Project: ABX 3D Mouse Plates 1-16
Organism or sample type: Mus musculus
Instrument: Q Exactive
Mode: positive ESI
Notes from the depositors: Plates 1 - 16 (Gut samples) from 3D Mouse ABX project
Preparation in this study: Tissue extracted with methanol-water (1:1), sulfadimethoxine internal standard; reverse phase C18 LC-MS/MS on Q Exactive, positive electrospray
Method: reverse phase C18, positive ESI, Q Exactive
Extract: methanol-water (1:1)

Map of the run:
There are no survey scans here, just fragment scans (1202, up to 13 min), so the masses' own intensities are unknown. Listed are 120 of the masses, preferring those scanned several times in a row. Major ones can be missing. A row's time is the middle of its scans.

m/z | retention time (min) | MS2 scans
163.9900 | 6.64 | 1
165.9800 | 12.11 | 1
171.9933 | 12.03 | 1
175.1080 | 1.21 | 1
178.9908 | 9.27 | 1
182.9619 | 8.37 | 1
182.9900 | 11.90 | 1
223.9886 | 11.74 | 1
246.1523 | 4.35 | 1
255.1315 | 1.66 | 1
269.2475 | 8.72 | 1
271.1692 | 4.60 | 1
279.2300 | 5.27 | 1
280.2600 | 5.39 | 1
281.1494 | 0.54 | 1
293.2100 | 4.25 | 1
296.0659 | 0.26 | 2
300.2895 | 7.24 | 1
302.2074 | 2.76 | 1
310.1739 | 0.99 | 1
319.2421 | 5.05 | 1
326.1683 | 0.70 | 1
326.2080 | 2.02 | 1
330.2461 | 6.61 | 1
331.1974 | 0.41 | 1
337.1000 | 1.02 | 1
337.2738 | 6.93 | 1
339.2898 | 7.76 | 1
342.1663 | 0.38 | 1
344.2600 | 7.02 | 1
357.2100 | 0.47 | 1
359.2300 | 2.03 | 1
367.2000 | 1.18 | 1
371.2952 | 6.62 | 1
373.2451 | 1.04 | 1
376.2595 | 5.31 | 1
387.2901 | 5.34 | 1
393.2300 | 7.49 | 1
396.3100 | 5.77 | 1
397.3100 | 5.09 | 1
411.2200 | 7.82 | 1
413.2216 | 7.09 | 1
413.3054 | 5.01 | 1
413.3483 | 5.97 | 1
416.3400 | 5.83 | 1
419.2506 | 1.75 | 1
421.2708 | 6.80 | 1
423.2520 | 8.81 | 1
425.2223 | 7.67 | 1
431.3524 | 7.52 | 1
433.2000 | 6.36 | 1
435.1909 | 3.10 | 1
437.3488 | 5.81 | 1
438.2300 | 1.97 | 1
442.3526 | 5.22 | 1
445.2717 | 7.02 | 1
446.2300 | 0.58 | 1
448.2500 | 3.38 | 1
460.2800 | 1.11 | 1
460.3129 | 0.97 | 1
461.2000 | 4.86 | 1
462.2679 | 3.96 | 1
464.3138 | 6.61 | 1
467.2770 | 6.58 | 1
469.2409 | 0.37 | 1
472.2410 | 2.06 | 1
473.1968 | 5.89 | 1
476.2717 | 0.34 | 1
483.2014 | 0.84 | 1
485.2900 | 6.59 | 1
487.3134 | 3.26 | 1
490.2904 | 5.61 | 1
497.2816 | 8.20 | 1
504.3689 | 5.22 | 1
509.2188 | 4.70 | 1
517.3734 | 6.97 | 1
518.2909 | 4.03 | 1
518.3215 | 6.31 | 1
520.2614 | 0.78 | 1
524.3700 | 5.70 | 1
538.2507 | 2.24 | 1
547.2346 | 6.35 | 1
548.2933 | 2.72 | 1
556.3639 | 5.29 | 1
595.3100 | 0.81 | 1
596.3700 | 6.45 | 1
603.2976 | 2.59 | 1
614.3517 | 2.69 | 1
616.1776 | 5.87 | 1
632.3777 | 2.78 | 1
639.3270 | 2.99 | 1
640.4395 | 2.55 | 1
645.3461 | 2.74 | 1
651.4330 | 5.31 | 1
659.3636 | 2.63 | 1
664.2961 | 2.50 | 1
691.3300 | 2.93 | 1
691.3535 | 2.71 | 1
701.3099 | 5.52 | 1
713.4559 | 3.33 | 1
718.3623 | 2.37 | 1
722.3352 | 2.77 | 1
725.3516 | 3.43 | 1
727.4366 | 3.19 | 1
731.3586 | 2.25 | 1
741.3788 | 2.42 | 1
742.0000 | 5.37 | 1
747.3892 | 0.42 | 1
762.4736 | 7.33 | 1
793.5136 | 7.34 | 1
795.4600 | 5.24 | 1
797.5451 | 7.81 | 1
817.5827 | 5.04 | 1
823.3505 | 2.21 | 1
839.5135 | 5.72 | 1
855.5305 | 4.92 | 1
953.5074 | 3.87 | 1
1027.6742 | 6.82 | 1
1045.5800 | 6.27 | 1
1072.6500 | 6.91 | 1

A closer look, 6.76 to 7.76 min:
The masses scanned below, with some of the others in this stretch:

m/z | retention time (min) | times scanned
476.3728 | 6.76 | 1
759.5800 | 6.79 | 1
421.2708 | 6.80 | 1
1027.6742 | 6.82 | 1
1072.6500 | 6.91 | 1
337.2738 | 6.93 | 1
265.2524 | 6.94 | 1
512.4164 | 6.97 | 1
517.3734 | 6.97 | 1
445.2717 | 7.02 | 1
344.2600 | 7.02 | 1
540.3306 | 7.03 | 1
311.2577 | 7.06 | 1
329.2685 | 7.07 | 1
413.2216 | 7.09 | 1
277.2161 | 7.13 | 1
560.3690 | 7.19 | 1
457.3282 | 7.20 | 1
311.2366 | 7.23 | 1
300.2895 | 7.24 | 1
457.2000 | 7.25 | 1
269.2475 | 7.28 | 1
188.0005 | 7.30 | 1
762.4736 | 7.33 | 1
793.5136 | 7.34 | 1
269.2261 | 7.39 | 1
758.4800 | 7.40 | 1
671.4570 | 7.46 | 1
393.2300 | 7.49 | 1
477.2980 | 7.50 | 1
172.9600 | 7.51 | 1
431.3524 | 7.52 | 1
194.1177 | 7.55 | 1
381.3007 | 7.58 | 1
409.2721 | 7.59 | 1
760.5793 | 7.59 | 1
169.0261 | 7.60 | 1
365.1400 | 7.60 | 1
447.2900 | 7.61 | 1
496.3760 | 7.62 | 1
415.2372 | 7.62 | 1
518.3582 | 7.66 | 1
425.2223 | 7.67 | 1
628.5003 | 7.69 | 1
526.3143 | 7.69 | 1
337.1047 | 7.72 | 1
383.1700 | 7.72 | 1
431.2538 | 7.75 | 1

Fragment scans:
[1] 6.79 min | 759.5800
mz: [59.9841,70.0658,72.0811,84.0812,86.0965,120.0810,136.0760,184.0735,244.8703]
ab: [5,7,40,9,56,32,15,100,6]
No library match. Tentative formulas, best first: C45H80N2O5P+ 0.13. Low-mass fragments fit 136.0760 C8H10NO+, 120.0810 C8H10N+, 86.0965 C5H12N+, 84.0812 C5H10N+, 72.0811 C4H10N+, 70.0658 C4H8N+. Possible markers: 136.0760 (tyrosine immonium), 120.0810 (phenylalanine immonium).

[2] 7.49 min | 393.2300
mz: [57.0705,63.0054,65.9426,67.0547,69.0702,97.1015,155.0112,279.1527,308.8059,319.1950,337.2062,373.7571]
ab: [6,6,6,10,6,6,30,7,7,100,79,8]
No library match. No formula scored well. Low-mass fragments fit 97.1015 C7H13+, 69.0702 C5H9+, 67.0547 C5H7+, 57.0705 C4H9+.

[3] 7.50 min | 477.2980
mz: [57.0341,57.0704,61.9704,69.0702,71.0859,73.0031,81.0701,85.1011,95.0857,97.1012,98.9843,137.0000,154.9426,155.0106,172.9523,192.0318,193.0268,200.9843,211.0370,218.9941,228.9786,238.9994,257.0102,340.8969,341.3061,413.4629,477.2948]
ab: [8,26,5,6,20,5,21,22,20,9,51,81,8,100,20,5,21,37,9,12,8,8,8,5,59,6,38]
Tentative composition C24H46O7P+. Another ion of the same compound would help confirm this.
Peak assignments: 477.2948 precursor | 341.3061 C21H41O3+ | 211.0370 C6H12O6P+ | 193.0268 C6H10O5P+ | 155.0106 C3H8O5P+ | 137.0000 C3H6O4P+ | 98.9843 H4O4P+ | 97.1012 C7H13+ | 95.0857 C7H11+ | 85.1011 C6H13+ | 81.0701 C6H9+ | 71.0859 C5H11+ | 69.0702 C5H9+ | 57.0704 C4H9+ | 57.0341 C3H5O+

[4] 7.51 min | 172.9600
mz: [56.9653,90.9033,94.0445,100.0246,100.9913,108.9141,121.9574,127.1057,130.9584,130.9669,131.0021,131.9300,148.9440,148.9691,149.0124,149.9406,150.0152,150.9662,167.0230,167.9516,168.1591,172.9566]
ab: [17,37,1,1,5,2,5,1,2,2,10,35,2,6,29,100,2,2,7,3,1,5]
Likely inorganic or metal-containing ion.

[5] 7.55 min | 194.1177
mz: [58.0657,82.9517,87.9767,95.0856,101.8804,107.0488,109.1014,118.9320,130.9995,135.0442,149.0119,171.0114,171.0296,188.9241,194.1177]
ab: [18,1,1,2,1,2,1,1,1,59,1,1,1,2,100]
Tentatively (4-carboxyphenyl)methyl-trimethylazanium, C[N+](C)(C)Cc1ccc(C(=O)O)cc1 (C11H16NO2, [M]+).
Peak assignments: 194.1177 precursor | 135.0442 C8H7O2+ (C3H9N lost) | 58.0657 C3H8N+
Ranked candidates for C11H16NO2 [M]+: (4-carboxyphenyl)methyl-trimethylazanium, C[N+](C)(C)Cc1ccc(C(=O)O)cc1, p=0.57 | (3-carboxyphenyl)methyl-trimethylazanium, C[N+](C)(C)Cc1cccc(C(=O)O)c1, p=0.06 | none of these, p=0.37

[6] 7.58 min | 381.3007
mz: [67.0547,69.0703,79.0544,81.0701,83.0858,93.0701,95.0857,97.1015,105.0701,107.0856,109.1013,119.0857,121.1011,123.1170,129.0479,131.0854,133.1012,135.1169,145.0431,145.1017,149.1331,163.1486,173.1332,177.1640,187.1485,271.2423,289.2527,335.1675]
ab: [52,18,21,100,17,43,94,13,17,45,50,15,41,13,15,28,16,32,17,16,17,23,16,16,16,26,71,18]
Likely formula C23H40O4 ([M+H]+, ion C23H41O4+). Class: Glycerolipids.
Peak assignments: 289.2527 C20H33O+ (C3H8O3 lost) | 271.2423 C20H31+ | 187.1485 C14H19+ | 177.1640 C13H21+ | 173.1332 C13H17+ | 163.1486 C12H19+ | 149.1331 C11H17+ | 145.1017 C11H13+ | 135.1169 C10H15+ | 133.1012 C10H13+ | 131.0854 C10H11+ | 123.1170 C9H15+ | 121.1011 C9H13+ | 119.0857 C9H11+ | 109.1013 C8H13+ | 107.0856 C8H11+ | 105.0701 C8H9+ | 97.1015 C7H13+ | 95.0857 C7H11+ | 93.0701 C7H9+ | 83.0858 C6H11+ | 81.0701 C6H9+ | 79.0544 C6H7+ | 69.0703 C5H9+ | 67.0547 C5H7+

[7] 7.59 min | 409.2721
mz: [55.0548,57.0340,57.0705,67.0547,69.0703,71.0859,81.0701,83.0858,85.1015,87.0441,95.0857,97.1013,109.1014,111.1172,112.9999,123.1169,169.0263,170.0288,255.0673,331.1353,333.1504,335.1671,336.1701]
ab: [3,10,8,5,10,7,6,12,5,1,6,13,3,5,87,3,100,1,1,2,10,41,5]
Likely formula C20H41O6P ([M+H]+, ion C20H42O6P+). This scan alone may not settle the call.
Peak assignments: 169.0263 C4H10O5P+ | 112.9999 CH6O4P+ | 111.1172 C8H15+ | 97.1013 C7H13+ | 95.0857 C7H11+ | 85.1015 C6H13+ | 83.0858 C6H11+ | 81.0701 C6H9+ | 71.0859 C5H11+ | 69.0703 C5H9+ | 67.0547 C5H7+ | 57.0705 C4H9+ | 57.0340 C3H5O+
Ranked candidates for C20H41O6P [M+H]+: CCCCCCCCCCCCCCCC1OCC(COP(=O)(O)OC)O1 (in silico), p=0.15 | none of these, p=0.85

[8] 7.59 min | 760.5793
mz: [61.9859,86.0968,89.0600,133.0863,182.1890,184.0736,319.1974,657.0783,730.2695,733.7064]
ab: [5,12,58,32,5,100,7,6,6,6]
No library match. No formula scored well. Low-mass fragments fit 133.0863 C6H13O3+, 89.0600 C4H9O2+, 86.0968 C5H12N+. Possible markers: 133.0863 (polyethylene glycol unit), 89.0600 (polyethylene glycol unit).

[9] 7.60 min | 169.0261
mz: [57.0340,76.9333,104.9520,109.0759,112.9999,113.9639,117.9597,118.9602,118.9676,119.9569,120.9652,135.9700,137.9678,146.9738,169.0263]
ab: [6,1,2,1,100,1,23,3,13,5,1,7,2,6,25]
Likely formula C4H9O5P ([M+H]+, ion C4H10O5P+). Class: Organic phosphoric acids and derivatives. This scan alone may not settle the call.
Peak assignments: 169.0263 precursor | 112.9999 CH6O4P+ (C3H4O lost) | 57.0340 C3H5O+
Ranked candidates for C4H9O5P [M+H]+: methyl oxiran-2-ylmethyl hydrogen phosphate, COP(=O)(O)OCC1CO1, p=0.12 | COP1(=O)OCC(O)CO1, p=0.03 | none of these, p=0.85

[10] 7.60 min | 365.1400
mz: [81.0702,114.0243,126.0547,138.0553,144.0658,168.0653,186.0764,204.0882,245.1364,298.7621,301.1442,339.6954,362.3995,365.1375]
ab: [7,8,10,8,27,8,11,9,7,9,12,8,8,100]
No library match. No formula scored well. Low-mass fragments fit 144.0658 C6H10NO3+, 138.0553 C7H8NO2+, 81.0702 C6H9+.

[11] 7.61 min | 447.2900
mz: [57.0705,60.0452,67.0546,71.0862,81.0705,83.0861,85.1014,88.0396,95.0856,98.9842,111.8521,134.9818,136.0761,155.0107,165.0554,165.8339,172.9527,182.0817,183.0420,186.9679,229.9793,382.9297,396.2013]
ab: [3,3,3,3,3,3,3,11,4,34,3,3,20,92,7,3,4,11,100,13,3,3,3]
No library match. No formula scored well. Low-mass fragments fit 136.0761 C8H10NO+, 88.0396 C3H6NO2+. Possible markers: 136.0761 (tyrosine immonium).

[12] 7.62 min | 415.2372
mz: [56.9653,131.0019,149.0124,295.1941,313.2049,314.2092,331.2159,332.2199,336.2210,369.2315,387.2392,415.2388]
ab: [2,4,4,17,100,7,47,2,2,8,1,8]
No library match. Tentative formulas, best first: C19H35N4O4S+ 0.43.

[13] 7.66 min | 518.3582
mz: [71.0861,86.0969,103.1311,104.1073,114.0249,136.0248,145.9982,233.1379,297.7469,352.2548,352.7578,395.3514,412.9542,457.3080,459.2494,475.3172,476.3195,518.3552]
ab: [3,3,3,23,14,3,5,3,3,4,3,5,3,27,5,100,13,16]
Probably LPE O-20:0, C25H54NO6P, as [M+Na]+.
Peak assignments: 518.3552 precursor | 475.3172 C23H49NaO6P+ (C2H5N lost) | 457.3080 C23H47NaO5P+ (C2H7NO lost) | 395.3514 C23H48NaO3+ | 145.9982 C2H6NNaO3P+ | 104.1073 C5H14NO+

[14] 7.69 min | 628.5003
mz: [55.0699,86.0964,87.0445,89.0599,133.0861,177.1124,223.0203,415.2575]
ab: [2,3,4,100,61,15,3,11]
[M+NH4]+ of C32H66O10; a weak lead is CCCCCCCCCCCCCCOCCOCCOCCOCCOCCOCCOCCOCCOCCO or something close to it.
Peak assignments: 177.1124 C8H17O4+ | 133.0861 C6H13O3+ | 89.0599 C4H9O2+ | 87.0445 C4H7O2+

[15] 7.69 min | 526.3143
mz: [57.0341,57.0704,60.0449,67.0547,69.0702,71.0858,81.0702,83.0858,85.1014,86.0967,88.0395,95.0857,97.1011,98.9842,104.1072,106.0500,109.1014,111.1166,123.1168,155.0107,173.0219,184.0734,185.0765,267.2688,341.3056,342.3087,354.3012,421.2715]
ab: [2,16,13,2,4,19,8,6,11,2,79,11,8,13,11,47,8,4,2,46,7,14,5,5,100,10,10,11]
Tentatively the lipid LPS 18:0 (C24H48NO9P, [M+H]+).
Peak assignments: 421.2715 C21H42O6P+ | 354.3012 C21H40NO3+ | 341.3056 C21H41O3+ | 267.2688 C18H35O+ | 184.0734 C5H15NO4P+ | 173.0219 C3H10O6P+ | 155.0107 C3H8O5P+ | 109.1014 C8H13+ | 106.0500 C3H8NO3+ | 104.1072 C5H14NO+ | 98.9842 H4O4P+ | 97.1011 C7H13+ | 95.0857 C7H11+ | 88.0395 C3H6NO2+ | 85.1014 C6H13+ | 83.0858 C6H11+ | 81.0702 C6H9+ | 71.0858 C5H11+ | 60.0449 C2H6NO+ | 57.0704 C4H9+

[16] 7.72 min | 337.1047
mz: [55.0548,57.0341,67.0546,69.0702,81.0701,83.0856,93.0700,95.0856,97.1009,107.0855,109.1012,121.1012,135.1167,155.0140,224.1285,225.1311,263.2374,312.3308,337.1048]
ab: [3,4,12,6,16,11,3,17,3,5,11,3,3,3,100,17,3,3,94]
Tentative composition C18H18NaO5+. This scan alone may not settle the call.

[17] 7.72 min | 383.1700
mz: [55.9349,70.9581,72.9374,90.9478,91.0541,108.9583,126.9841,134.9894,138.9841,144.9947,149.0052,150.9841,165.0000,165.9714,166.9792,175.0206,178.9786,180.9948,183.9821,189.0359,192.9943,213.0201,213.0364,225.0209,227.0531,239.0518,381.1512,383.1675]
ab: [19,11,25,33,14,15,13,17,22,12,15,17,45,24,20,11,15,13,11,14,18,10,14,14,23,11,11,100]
Reads as iron adduct ion (FeC13H33N3O6+). This scan alone may not settle the call.

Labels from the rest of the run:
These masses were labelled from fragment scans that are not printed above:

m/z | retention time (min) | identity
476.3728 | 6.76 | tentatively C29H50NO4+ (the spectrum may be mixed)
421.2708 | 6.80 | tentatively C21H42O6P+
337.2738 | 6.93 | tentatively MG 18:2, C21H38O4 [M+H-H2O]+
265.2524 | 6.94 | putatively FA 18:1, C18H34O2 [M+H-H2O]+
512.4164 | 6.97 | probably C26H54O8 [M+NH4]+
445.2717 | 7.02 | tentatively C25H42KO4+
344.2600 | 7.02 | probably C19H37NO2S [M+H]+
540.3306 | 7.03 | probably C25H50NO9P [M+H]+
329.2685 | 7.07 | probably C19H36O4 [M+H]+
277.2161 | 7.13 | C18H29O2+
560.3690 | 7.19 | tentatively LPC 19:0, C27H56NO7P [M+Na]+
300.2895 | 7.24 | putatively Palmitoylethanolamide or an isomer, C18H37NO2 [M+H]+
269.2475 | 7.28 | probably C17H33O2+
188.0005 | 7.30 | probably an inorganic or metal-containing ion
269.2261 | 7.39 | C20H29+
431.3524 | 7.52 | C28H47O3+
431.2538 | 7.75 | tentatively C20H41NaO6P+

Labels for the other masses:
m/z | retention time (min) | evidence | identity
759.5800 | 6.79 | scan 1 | unknown
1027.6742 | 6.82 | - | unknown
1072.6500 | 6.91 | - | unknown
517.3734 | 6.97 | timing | probably [M+Na]+ of the molecule that gives 512.4164 (C26H54O8)
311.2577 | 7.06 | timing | probably [M+H-H2O]+ of the molecule that gives 329.2685 (C19H36O4)
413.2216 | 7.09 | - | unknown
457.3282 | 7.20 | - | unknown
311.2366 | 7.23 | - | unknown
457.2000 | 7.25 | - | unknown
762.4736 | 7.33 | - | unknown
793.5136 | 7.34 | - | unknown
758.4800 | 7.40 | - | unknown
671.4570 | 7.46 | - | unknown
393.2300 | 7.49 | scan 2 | unknown
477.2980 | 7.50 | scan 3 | tentatively C24H46O7P+
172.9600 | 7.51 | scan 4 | probably an inorganic or metal-containing ion
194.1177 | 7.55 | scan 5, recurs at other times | tentatively (4-carboxyphenyl)methyl-trimethylazanium, C11H16NO2 [M]+, usually a lab contaminant (perhaps background, or a peak's tail)
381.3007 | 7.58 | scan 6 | probably C23H40O4 [M+H]+
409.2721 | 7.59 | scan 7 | probably C20H41O6P [M+H]+
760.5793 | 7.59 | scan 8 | unknown
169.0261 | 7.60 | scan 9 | probably C4H9O5P [M+H]+
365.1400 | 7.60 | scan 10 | unknown
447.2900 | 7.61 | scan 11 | unknown
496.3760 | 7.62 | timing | probably [M+H]+ of the molecule that gives 518.3582 (likely LPE O-20:0)
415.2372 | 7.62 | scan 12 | unknown
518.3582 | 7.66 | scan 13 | likely LPE O-20:0, C25H54NO6P [M+Na]+
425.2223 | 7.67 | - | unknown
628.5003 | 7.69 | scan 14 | tentatively CCCCCCCCCCCCCCOCCOCCOCCOCCOCCOCCOCCOCCOCCO or an isomer, C32H66O10 [M+NH4]+, usually a lab contaminant
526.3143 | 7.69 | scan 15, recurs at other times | tentatively LPS 18:0, C24H48NO9P [M+H]+ (perhaps background, or a peak's tail)
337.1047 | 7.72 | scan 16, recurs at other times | tentatively C18H18NaO5+ (perhaps background, or a peak's tail)
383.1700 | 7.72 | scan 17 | probably an iron adduct ion

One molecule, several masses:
- At 6.97 min, 2 masses probably come from one molecule, C26H54O8: 512.4164 [M+NH4]+ and 517.3734 [M+Na]+.
- At 7.07 min, 2 masses probably come from one molecule, C19H36O4: 329.2685 [M+H]+ and 311.2577 [M+H-H2O]+.
- At 7.66 min, 2 masses probably come from one molecule, likely LPE O-20:0 (C25H54NO6P): 518.3582 [M+Na]+ and 496.3760 [M+H]+.